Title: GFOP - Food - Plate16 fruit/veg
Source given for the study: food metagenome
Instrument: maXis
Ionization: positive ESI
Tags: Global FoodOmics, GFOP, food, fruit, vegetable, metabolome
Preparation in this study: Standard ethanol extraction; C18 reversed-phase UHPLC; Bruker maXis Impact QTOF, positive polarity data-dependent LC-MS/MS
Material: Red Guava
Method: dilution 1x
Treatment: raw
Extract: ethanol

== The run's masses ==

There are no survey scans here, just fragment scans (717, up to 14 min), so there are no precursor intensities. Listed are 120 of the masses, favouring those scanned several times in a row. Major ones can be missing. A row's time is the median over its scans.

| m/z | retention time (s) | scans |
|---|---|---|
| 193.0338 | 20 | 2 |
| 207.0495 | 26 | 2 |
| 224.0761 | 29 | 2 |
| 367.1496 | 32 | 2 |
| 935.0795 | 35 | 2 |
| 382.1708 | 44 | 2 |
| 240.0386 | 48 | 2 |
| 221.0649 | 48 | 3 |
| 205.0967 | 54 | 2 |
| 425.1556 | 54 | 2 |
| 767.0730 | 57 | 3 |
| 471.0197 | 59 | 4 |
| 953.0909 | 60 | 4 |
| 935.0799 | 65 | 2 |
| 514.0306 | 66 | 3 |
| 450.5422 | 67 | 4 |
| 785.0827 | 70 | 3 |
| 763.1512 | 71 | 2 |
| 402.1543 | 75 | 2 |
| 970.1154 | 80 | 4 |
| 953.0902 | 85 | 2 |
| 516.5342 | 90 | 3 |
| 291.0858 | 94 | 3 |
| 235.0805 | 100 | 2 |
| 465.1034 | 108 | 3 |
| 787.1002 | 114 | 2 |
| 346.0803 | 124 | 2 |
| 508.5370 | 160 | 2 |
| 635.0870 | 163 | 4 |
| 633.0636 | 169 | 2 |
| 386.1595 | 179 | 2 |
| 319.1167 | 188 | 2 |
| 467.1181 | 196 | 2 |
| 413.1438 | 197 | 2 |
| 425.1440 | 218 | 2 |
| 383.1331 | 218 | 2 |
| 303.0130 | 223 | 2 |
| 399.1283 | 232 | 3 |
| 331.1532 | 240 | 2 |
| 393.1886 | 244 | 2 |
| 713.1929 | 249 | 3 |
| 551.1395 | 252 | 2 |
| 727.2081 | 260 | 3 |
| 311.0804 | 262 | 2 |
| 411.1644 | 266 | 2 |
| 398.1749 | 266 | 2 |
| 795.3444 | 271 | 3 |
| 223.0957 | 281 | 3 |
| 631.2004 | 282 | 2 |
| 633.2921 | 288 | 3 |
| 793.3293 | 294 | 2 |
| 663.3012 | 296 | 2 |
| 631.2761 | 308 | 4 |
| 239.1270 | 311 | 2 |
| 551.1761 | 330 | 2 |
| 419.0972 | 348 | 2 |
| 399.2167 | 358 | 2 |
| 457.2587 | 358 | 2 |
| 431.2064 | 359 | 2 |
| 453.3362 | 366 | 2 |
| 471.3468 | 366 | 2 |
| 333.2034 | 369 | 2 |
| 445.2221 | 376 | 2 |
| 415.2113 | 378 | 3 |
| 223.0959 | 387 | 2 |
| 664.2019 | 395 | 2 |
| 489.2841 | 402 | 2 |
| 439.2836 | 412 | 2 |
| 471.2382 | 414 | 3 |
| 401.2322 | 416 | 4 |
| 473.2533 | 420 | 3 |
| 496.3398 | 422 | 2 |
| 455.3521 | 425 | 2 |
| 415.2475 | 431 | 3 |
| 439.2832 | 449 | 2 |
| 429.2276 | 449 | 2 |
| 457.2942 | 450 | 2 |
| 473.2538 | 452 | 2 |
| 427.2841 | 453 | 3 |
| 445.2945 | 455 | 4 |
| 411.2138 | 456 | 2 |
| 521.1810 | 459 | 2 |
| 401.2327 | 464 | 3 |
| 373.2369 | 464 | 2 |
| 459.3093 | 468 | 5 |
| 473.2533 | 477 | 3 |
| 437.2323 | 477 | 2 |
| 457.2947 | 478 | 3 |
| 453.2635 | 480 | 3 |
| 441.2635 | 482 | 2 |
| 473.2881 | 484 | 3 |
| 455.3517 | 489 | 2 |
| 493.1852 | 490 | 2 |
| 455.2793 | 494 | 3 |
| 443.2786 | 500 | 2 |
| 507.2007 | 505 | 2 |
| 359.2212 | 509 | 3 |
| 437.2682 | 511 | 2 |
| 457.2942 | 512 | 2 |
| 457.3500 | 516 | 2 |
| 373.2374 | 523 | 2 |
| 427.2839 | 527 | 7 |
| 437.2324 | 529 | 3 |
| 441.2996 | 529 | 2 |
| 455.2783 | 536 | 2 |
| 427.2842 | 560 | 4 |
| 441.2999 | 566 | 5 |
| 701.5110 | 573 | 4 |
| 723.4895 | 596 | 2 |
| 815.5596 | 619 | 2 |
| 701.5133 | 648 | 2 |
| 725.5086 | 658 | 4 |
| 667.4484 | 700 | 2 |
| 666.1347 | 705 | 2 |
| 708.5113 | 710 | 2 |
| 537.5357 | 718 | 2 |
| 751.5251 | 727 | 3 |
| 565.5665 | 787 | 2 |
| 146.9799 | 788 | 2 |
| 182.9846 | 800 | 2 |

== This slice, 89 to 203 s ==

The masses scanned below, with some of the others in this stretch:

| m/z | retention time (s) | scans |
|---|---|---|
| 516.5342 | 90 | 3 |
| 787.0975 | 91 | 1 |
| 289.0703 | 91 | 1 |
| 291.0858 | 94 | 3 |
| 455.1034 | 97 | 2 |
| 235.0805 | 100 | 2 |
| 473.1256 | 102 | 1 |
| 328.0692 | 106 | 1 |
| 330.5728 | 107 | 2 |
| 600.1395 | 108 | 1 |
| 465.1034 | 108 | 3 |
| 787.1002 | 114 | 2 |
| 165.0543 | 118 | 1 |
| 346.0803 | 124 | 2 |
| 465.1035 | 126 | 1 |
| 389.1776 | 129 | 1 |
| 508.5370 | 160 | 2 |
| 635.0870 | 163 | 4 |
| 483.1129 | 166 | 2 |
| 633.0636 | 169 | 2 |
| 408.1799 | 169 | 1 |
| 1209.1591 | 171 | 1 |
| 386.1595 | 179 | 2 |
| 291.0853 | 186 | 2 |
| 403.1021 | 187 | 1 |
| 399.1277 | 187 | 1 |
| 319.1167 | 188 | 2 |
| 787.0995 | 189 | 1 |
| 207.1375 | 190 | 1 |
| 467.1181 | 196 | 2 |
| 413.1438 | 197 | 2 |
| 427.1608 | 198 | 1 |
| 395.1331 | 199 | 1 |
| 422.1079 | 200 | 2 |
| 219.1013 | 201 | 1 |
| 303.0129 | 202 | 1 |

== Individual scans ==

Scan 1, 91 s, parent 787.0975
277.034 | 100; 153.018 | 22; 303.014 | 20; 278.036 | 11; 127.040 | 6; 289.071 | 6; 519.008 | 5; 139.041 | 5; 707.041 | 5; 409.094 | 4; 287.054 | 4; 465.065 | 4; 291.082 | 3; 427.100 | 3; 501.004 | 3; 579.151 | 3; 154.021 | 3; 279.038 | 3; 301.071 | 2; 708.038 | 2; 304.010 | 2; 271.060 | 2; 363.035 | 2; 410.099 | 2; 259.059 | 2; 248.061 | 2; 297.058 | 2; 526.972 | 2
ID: Likely formula C34H26O22 ([M+H]+, ion C34H27O22+). Likely class: Tannins.
Peaks:
- 519.008 = C14H15O21+
- 289.071 = C15H13O6+
- 287.054 = C15H11O6+
- 277.034 = C13H9O7+
- 153.018 = C7H5O4+
Ranked candidates for C34H26O22 [M+H]+:
- Tellimagrandin I, O=C(OC1C(O)OC2COC(=O)c3cc(O)c(O)c(O)c3-c3c(cc(O)c(O)c3O)C(=O)OC2C1OC(=O)c1cc(O)c(O)c(O)c1)c1cc(O)c(O)c(O)c1 (0.11)
- O=C(OCC1OC(OC(=O)c2cc(O)c(O)c(O)c2)C(O)C2OC(=O)c3cc(O)c(O)c(O)c3-c3c(cc(O)c(O)c3O)C(=O)OC12)c1cc(O)c(O)c(O)c1 (0.04)
- other (0.85)

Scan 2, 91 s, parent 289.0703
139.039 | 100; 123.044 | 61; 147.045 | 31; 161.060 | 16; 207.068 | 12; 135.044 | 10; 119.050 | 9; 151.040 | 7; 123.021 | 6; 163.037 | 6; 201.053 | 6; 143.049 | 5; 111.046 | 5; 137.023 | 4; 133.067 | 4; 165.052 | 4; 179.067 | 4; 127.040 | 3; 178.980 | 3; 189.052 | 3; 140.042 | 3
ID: Tentative composition C15H13O6+. The call may need more than this one scan.
Peaks:
- 161.060 = C10H9O2+
- 143.049 = C10H7O+
- 139.039 = C7H7O3+
- 137.023 = C7H5O3+
- 135.044 = C8H7O2+
- 123.044 = C7H7O2+
Ranked candidates for C15H12O6 [M+H]+:
- O=C1Cc2c(O)cc(O)cc2OC1c1ccc(O)c(O)c1 (0.08)
- 2-(3,4-dihydroxyphenyl)-4H-chromene-4,5,7-triol, Oc1cc(O)c2c(c1)OC(c1ccc(O)c(O)c1)=CC2O (0.04)
- other (0.88)

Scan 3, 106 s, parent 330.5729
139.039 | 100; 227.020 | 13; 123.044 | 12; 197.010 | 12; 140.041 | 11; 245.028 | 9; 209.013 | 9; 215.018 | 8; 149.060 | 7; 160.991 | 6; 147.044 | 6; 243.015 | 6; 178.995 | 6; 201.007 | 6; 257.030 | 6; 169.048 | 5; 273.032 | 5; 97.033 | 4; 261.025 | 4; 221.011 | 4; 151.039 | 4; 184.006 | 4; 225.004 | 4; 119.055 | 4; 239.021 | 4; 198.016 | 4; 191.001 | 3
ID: Small ions: 123.044 C7H7O2+. Formula: undetermined. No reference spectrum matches.

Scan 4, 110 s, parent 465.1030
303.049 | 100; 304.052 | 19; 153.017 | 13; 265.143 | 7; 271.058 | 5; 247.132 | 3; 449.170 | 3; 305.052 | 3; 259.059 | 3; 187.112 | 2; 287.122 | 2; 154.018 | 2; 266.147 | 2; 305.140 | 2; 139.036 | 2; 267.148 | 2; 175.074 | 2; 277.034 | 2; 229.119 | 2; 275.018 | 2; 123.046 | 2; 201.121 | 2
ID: The ion is C21H21O12+. A better scan would help confirm this.
Peaks:
- 303.049 = C15H11O7+
- 153.017 = C7H5O4+

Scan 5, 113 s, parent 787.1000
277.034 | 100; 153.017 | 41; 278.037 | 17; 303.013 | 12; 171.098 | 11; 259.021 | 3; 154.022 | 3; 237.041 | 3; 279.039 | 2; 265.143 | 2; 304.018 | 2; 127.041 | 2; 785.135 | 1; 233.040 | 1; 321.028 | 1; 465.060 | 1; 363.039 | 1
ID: Likely formula C34H26O22 ([M+H]+, ion C34H27O22+). Likely class: Tannins.
Peaks:
- 277.034 = C13H9O7+
- 153.017 = C7H5O4+
Ranked candidates for C34H26O22 [M+H]+:
- Tellimagrandin I, O=C(OC1C(O)OC2COC(=O)c3cc(O)c(O)c(O)c3-c3c(cc(O)c(O)c3O)C(=O)OC2C1OC(=O)c1cc(O)c(O)c(O)c1)c1cc(O)c(O)c(O)c1 (0.11)
- O=C(OCC1OC(OC(=O)c2cc(O)c(O)c(O)c2)C(O)C2OC(=O)c3cc(O)c(O)c(O)c3-c3c(cc(O)c(O)c3O)C(=O)OC12)c1cc(O)c(O)c(O)c1 (0.04)
- other (0.85)

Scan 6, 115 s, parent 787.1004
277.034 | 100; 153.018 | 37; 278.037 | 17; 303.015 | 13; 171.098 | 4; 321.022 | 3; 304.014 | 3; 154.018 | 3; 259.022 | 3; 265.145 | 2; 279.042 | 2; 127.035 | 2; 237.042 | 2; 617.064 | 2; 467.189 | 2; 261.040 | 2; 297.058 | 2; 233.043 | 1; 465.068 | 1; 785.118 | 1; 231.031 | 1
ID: Likely formula C34H26O22 ([M+H]+, ion C34H27O22+). Likely class: Tannins.
Peaks:
- 277.034 = C13H9O7+
- 153.018 = C7H5O4+
Ranked candidates for C34H26O22 [M+H]+:
- Tellimagrandin I, O=C(OC1C(O)OC2COC(=O)c3cc(O)c(O)c(O)c3-c3c(cc(O)c(O)c3O)C(=O)OC2C1OC(=O)c1cc(O)c(O)c(O)c1)c1cc(O)c(O)c(O)c1 (0.11)
- O=C(OCC1OC(OC(=O)c2cc(O)c(O)c(O)c2)C(O)C2OC(=O)c3cc(O)c(O)c(O)c3-c3c(cc(O)c(O)c3O)C(=O)OC12)c1cc(O)c(O)c(O)c1 (0.04)
- other (0.85)

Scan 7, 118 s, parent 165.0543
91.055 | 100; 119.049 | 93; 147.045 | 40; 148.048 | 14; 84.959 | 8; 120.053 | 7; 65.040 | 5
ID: Tentative composition C9H9O3+. The call may need more than this one scan.
Peaks:
- 147.045 = C9H7O2+
- 119.049 = C8H7O+
- 91.055 = C7H7+

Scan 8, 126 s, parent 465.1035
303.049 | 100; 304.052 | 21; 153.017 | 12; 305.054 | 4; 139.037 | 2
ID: Formula: undetermined. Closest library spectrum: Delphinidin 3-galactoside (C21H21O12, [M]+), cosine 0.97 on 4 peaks; too weak to name it.

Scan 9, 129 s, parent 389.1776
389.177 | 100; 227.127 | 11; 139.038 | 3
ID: Tentative composition C16H30NaO9+. This ion alone may not settle the call.
Peaks:
- 389.177 = C16H30NaO9+ (precursor)
- 227.127 = C12H19O4+

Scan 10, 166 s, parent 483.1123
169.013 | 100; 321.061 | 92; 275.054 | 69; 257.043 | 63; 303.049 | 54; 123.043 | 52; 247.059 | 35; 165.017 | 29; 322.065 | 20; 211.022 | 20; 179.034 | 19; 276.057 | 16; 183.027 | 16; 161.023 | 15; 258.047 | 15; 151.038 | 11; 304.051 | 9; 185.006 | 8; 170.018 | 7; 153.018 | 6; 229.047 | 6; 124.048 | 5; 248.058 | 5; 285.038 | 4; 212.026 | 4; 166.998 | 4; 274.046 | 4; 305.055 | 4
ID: [M+H]+ of C21H22O13; a weak lead is O=C1c2c(cc(O)c(OC3OC(CO)C(O)C(O)C3O)c2O)OC(c2ccc(O)c(O)c2)C1O or something close to it. Likely class: Flavonoids.
Peaks:
- 321.061 = C15H13O8+
- 303.049 = C15H11O7+
- 285.038 = C15H9O6+
- 275.054 = C14H11O6+
- 257.043 = C14H9O5+
- 247.059 = C13H11O5+
- 179.034 = C9H7O4+
- 169.013 = C7H5O5+
- 165.017 = C8H5O4+
- 161.023 = C9H5O3+
- 153.018 = C7H5O4+
- 151.038 = C8H7O3+
- 123.043 = C7H7O2+

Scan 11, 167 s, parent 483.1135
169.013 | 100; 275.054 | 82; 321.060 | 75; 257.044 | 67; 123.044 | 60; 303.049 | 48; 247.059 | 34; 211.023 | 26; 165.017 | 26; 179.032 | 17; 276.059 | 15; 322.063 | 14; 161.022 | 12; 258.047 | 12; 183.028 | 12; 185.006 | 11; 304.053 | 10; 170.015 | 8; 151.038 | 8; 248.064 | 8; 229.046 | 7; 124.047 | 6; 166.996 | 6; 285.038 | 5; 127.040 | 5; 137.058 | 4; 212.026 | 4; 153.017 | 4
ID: [M+H]+ of C21H22O13; a weak lead is O=C1c2c(cc(O)c(OC3OC(CO)C(O)C(O)C3O)c2O)OC(c2ccc(O)c(O)c2)C1O or something close to it. Likely class: Flavonoids.
Peaks:
- 321.060 = C15H13O8+
- 303.049 = C15H11O7+
- 285.038 = C15H9O6+
- 275.054 = C14H11O6+
- 257.044 = C14H9O5+
- 247.059 = C13H11O5+
- 211.023 = C9H7O6+
- 183.028 = C8H7O5+
- 169.013 = C7H5O5+
- 165.017 = C8H5O4+
- 161.022 = C9H5O3+
- 151.038 = C8H7O3+
- 123.044 = C7H7O2+

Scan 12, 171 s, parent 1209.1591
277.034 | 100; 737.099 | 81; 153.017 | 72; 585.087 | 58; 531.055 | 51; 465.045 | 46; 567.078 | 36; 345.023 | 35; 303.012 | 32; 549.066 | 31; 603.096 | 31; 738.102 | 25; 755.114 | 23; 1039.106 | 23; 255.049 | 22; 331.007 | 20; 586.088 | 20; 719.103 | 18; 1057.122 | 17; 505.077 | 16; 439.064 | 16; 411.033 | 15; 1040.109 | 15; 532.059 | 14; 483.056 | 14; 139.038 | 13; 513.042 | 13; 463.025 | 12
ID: Likely formula C56H40O31 ([M+H]+, ion C56H41O31+). Likely class: Tannins.
Peaks:
- 1039.106 = C48H31O27+
- 719.103 = C38H23O15+
- 505.077 = C26H17O11+
- 483.056 = C23H15O12+
- 465.045 = C23H13O11+
- 439.064 = C22H15O10+
- 411.033 = C20H11O10+
- 345.023 = C16H9O9+
- 277.034 = C13H9O7+
- 255.049 = C11H11O7+
- 153.017 = C7H5O4+
- 139.038 = C7H7O3+
Ranked candidates for C56H40O31 [M+H]+:
- Stenophyllanin A, O=C(OC1COC(=O)c2cc(O)c(O)c(O)c2-c2c(cc(O)c(O)c2O)C(=O)OC1C1OC(=O)c2cc(O)c(O)c(O)c2-c2c(O)c(O)c(O)c3c2C(=O)OC1C3c1c(O)cc(O)c2c1OC(c1ccc(O)c(O)c1)C(O)C2)c1cc(O)c(O)c(O)c1 (0.40)
- O=C(OC1COC(=O)c2cc(O)c(O)c(O)c2-c2c(cc(O)c(O)c2O)C(=O)OC1C1OC(=O)c2cc(O)c(O)c(O)c2-c2c(O)c(O)c(O)c3c2C(=O)OC1C3c1c(O)cc2c(c1O)CC(O)C(c1ccc(O)c(O)c1)O2)c1cc(O)c(O)c(O)c1 (0.19)
- other (0.41)

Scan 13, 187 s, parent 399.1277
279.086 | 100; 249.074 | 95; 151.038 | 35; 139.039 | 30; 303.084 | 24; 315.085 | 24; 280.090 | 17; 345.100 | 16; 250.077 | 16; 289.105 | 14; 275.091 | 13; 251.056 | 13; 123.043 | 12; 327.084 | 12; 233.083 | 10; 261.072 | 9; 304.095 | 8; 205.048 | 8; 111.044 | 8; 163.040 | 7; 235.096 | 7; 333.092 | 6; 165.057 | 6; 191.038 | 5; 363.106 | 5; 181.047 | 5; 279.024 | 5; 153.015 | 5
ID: Likely formula C18H22O10 ([M+H]+, ion C18H23O10+).
Peaks:
- 363.106 = C18H19O8+
- 315.085 = C17H15O6+
- 289.105 = C16H17O5+
- 279.086 = C14H15O6+
- 275.091 = C15H15O5+
- 249.074 = C13H13O5+
- 235.096 = C13H15O4+
- 163.040 = C9H7O3+
- 151.038 = C8H7O3+
- 139.039 = C7H7O3+
- 123.043 = C7H7O2+
- 111.044 = C6H7O2+
Ranked candidates for C18H22O10 [M+H]+:
- CC(O)Cc1cc(=O)c2c(O)c(C3OC(CO)C(O)C(O)C3O)c(O)cc2o1 (0.06)
- CC(C)c1cc(=O)c2c(O)c(C3OC(CO)C(O)C(O)C3O)c(O)c(O)c2o1 (in silico) (0.05)
- other (0.89)

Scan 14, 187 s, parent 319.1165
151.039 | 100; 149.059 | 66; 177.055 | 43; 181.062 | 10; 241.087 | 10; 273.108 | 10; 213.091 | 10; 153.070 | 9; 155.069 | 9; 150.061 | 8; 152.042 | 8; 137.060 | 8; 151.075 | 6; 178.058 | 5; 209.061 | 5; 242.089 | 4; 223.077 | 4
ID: Likely formula C17H18O6 ([M+H]+, ion C17H19O6+).
Peaks:
- 241.087 = C15H13O3+
- 213.091 = C14H13O2+
- 177.055 = C10H9O3+
- 155.069 = C8H11O3+
- 153.070 = C12H9+
- 151.075 = C9H11O2+
- 151.039 = C8H7O3+
- 149.059 = C9H9O2+
- 137.060 = C8H9O2+
Ranked candidates for C17H18O6 [M+H]+:
- COc1cc(C(=O)C(CO)c2ccc(O)c(OC)c2)ccc1O (0.41)
- Erone, COc1cc(C(=O)C(CO)Oc2ccccc2OC)ccc1O (0.18)
- COc1ccc(C(=O)C(O)Cc2ccc(O)c(OC)c2)c(O)c1 (0.07)
- COc1ccc(O)c(C(=O)C(CO)c2ccc(OC)c(O)c2)c1 (0.04)
- other (0.30)

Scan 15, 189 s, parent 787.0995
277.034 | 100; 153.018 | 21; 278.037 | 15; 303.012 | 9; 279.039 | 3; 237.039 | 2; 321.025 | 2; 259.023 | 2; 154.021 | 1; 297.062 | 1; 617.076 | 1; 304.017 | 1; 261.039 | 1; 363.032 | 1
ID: Likely formula C34H26O22 ([M+H]+, ion C34H27O22+). Likely class: Tannins.
Peaks:
- 277.034 = C13H9O7+
- 153.018 = C7H5O4+
Ranked candidates for C34H26O22 [M+H]+:
- Tellimagrandin I, O=C(OC1C(O)OC2COC(=O)c3cc(O)c(O)c(O)c3-c3c(cc(O)c(O)c3O)C(=O)OC2C1OC(=O)c1cc(O)c(O)c(O)c1)c1cc(O)c(O)c(O)c1 (0.11)
- O=C(OCC1OC(OC(=O)c2cc(O)c(O)c(O)c2)C(O)C2OC(=O)c3cc(O)c(O)c(O)c3-c3c(cc(O)c(O)c3O)C(=O)OC12)c1cc(O)c(O)c(O)c1 (0.04)
- other (0.85)

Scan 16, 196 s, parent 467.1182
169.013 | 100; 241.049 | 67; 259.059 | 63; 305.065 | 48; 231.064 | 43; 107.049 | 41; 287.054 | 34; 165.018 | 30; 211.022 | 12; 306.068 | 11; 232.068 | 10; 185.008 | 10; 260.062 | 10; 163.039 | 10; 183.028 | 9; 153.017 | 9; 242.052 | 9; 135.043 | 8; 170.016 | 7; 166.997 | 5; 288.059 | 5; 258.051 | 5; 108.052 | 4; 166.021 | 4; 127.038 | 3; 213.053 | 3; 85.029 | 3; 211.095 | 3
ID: Likely formula C21H22O12 ([M+H]+, ion C21H23O12+). Likely class: Flavonoids.
Peaks:
- 305.065 = C15H13O7+
- 287.054 = C15H11O6+
- 259.059 = C14H11O5+
- 241.049 = C14H9O4+
- 231.064 = C13H11O4+
- 185.008 = C7H5O6+
- 183.028 = C8H7O5+
- 169.013 = C7H5O5+
- 165.018 = C8H5O4+
- 163.039 = C9H7O3+
- 153.017 = C7H5O4+
- 135.043 = C8H7O2+
- 107.049 = C7H7O+

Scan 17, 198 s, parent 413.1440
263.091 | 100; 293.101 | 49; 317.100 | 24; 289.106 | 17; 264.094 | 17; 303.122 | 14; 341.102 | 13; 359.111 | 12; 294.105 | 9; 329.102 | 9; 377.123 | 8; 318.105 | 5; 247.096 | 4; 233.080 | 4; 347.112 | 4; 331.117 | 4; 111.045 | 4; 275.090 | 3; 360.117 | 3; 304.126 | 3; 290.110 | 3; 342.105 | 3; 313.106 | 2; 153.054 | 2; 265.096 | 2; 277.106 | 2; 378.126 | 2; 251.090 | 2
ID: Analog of Isobiflorin (Cc1cc(=O)c2c(O)cc(O)c(C3OC(CO)C(O)C(O)C3O)c2o1); mass difference +58.0419, +C3H6O. Formula C19H24O10, [M+H]+. The link is tentative.
Peaks:
- 377.123 = C19H21O8+
- 359.111 = C19H19O7+
- 347.112 = C18H19O7+
- 331.117 = C18H19O6+
- 317.100 = C17H17O6+
- 303.122 = C17H19O5+
- 293.101 = C15H17O6+
- 289.106 = C16H17O5+
- 277.106 = C15H17O5+
- 275.090 = C15H15O5+
- 263.091 = C14H15O5+
- 251.090 = C13H15O5+
- 247.096 = C14H15O4+

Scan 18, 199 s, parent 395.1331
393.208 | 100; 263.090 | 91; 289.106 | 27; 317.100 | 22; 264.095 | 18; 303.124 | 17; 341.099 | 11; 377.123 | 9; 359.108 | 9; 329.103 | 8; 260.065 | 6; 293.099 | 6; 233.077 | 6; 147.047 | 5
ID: Appears at about the same time as scan 17, and the two masses fit one molecule, C19H24O10, as [M+H]+ there and [M+H-H2O]+ here. So this ion is probably C19H23O9+.

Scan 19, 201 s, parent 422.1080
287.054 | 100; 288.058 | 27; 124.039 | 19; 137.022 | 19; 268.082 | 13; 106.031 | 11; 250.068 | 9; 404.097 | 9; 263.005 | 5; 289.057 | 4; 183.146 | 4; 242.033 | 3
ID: Likely formula C19H19NO10 ([M+H]+, ion C19H20NO10+). A better scan would help confirm this.
Peaks:
- 404.097 = C19H18NO9+
- 287.054 = C15H11O6+
- 268.082 = C12H14NO6+
- 124.039 = C6H6NO2+

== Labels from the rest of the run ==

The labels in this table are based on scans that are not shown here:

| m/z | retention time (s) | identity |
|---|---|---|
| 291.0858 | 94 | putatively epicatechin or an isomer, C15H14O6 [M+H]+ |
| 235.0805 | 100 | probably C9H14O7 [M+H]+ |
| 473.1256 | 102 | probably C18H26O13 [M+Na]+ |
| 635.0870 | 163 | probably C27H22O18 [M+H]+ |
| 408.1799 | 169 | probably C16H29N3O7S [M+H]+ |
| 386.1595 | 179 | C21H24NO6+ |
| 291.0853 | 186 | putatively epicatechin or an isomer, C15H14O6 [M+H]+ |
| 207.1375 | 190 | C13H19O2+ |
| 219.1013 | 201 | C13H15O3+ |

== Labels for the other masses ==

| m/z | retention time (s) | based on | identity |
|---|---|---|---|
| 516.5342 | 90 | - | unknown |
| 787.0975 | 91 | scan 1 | probably C34H26O22 [M+H]+ |
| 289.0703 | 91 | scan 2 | tentatively C15H13O6+ |
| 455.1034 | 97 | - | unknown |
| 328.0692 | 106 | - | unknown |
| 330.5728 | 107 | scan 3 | unknown |
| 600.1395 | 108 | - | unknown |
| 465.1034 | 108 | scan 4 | probably C21H21O12+ |
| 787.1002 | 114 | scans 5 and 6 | probably C34H26O22 [M+H]+ |
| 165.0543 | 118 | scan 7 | tentatively C9H9O3+ |
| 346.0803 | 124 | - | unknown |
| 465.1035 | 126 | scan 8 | unknown |
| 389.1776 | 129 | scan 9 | tentatively C16H30NaO9+ |
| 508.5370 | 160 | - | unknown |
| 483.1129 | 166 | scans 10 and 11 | tentatively O=C1c2c(cc(O)c(OC3OC(CO)C(O)C(O)C3O)c2O)OC(c2ccc(O)c(O)c2)C1O or an isomer, C21H22O13 [M+H]+ |
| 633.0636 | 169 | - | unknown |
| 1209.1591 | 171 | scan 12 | probably C56H40O31 [M+H]+ |
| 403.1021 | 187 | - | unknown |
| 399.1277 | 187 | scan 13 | probably C18H22O10 [M+H]+ |
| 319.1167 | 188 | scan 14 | probably C17H18O6 [M+H]+ |
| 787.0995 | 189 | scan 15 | probably C34H26O22 [M+H]+ |
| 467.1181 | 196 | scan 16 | probably C21H22O12 [M+H]+ |
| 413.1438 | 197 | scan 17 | probably C19H24O10 [M+H]+ |
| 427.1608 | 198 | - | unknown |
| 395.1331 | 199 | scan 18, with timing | probably [M+H-H2O]+ of the molecule that gives 413.1438 (C19H24O10) |
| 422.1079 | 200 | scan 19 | probably C19H19NO10 [M+H]+ |
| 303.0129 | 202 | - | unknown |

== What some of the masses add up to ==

- At 197 s, 2 masses probably come from one molecule, C19H24O10: 413.1438 [M+H]+ and 395.1331 [M+H-H2O]+.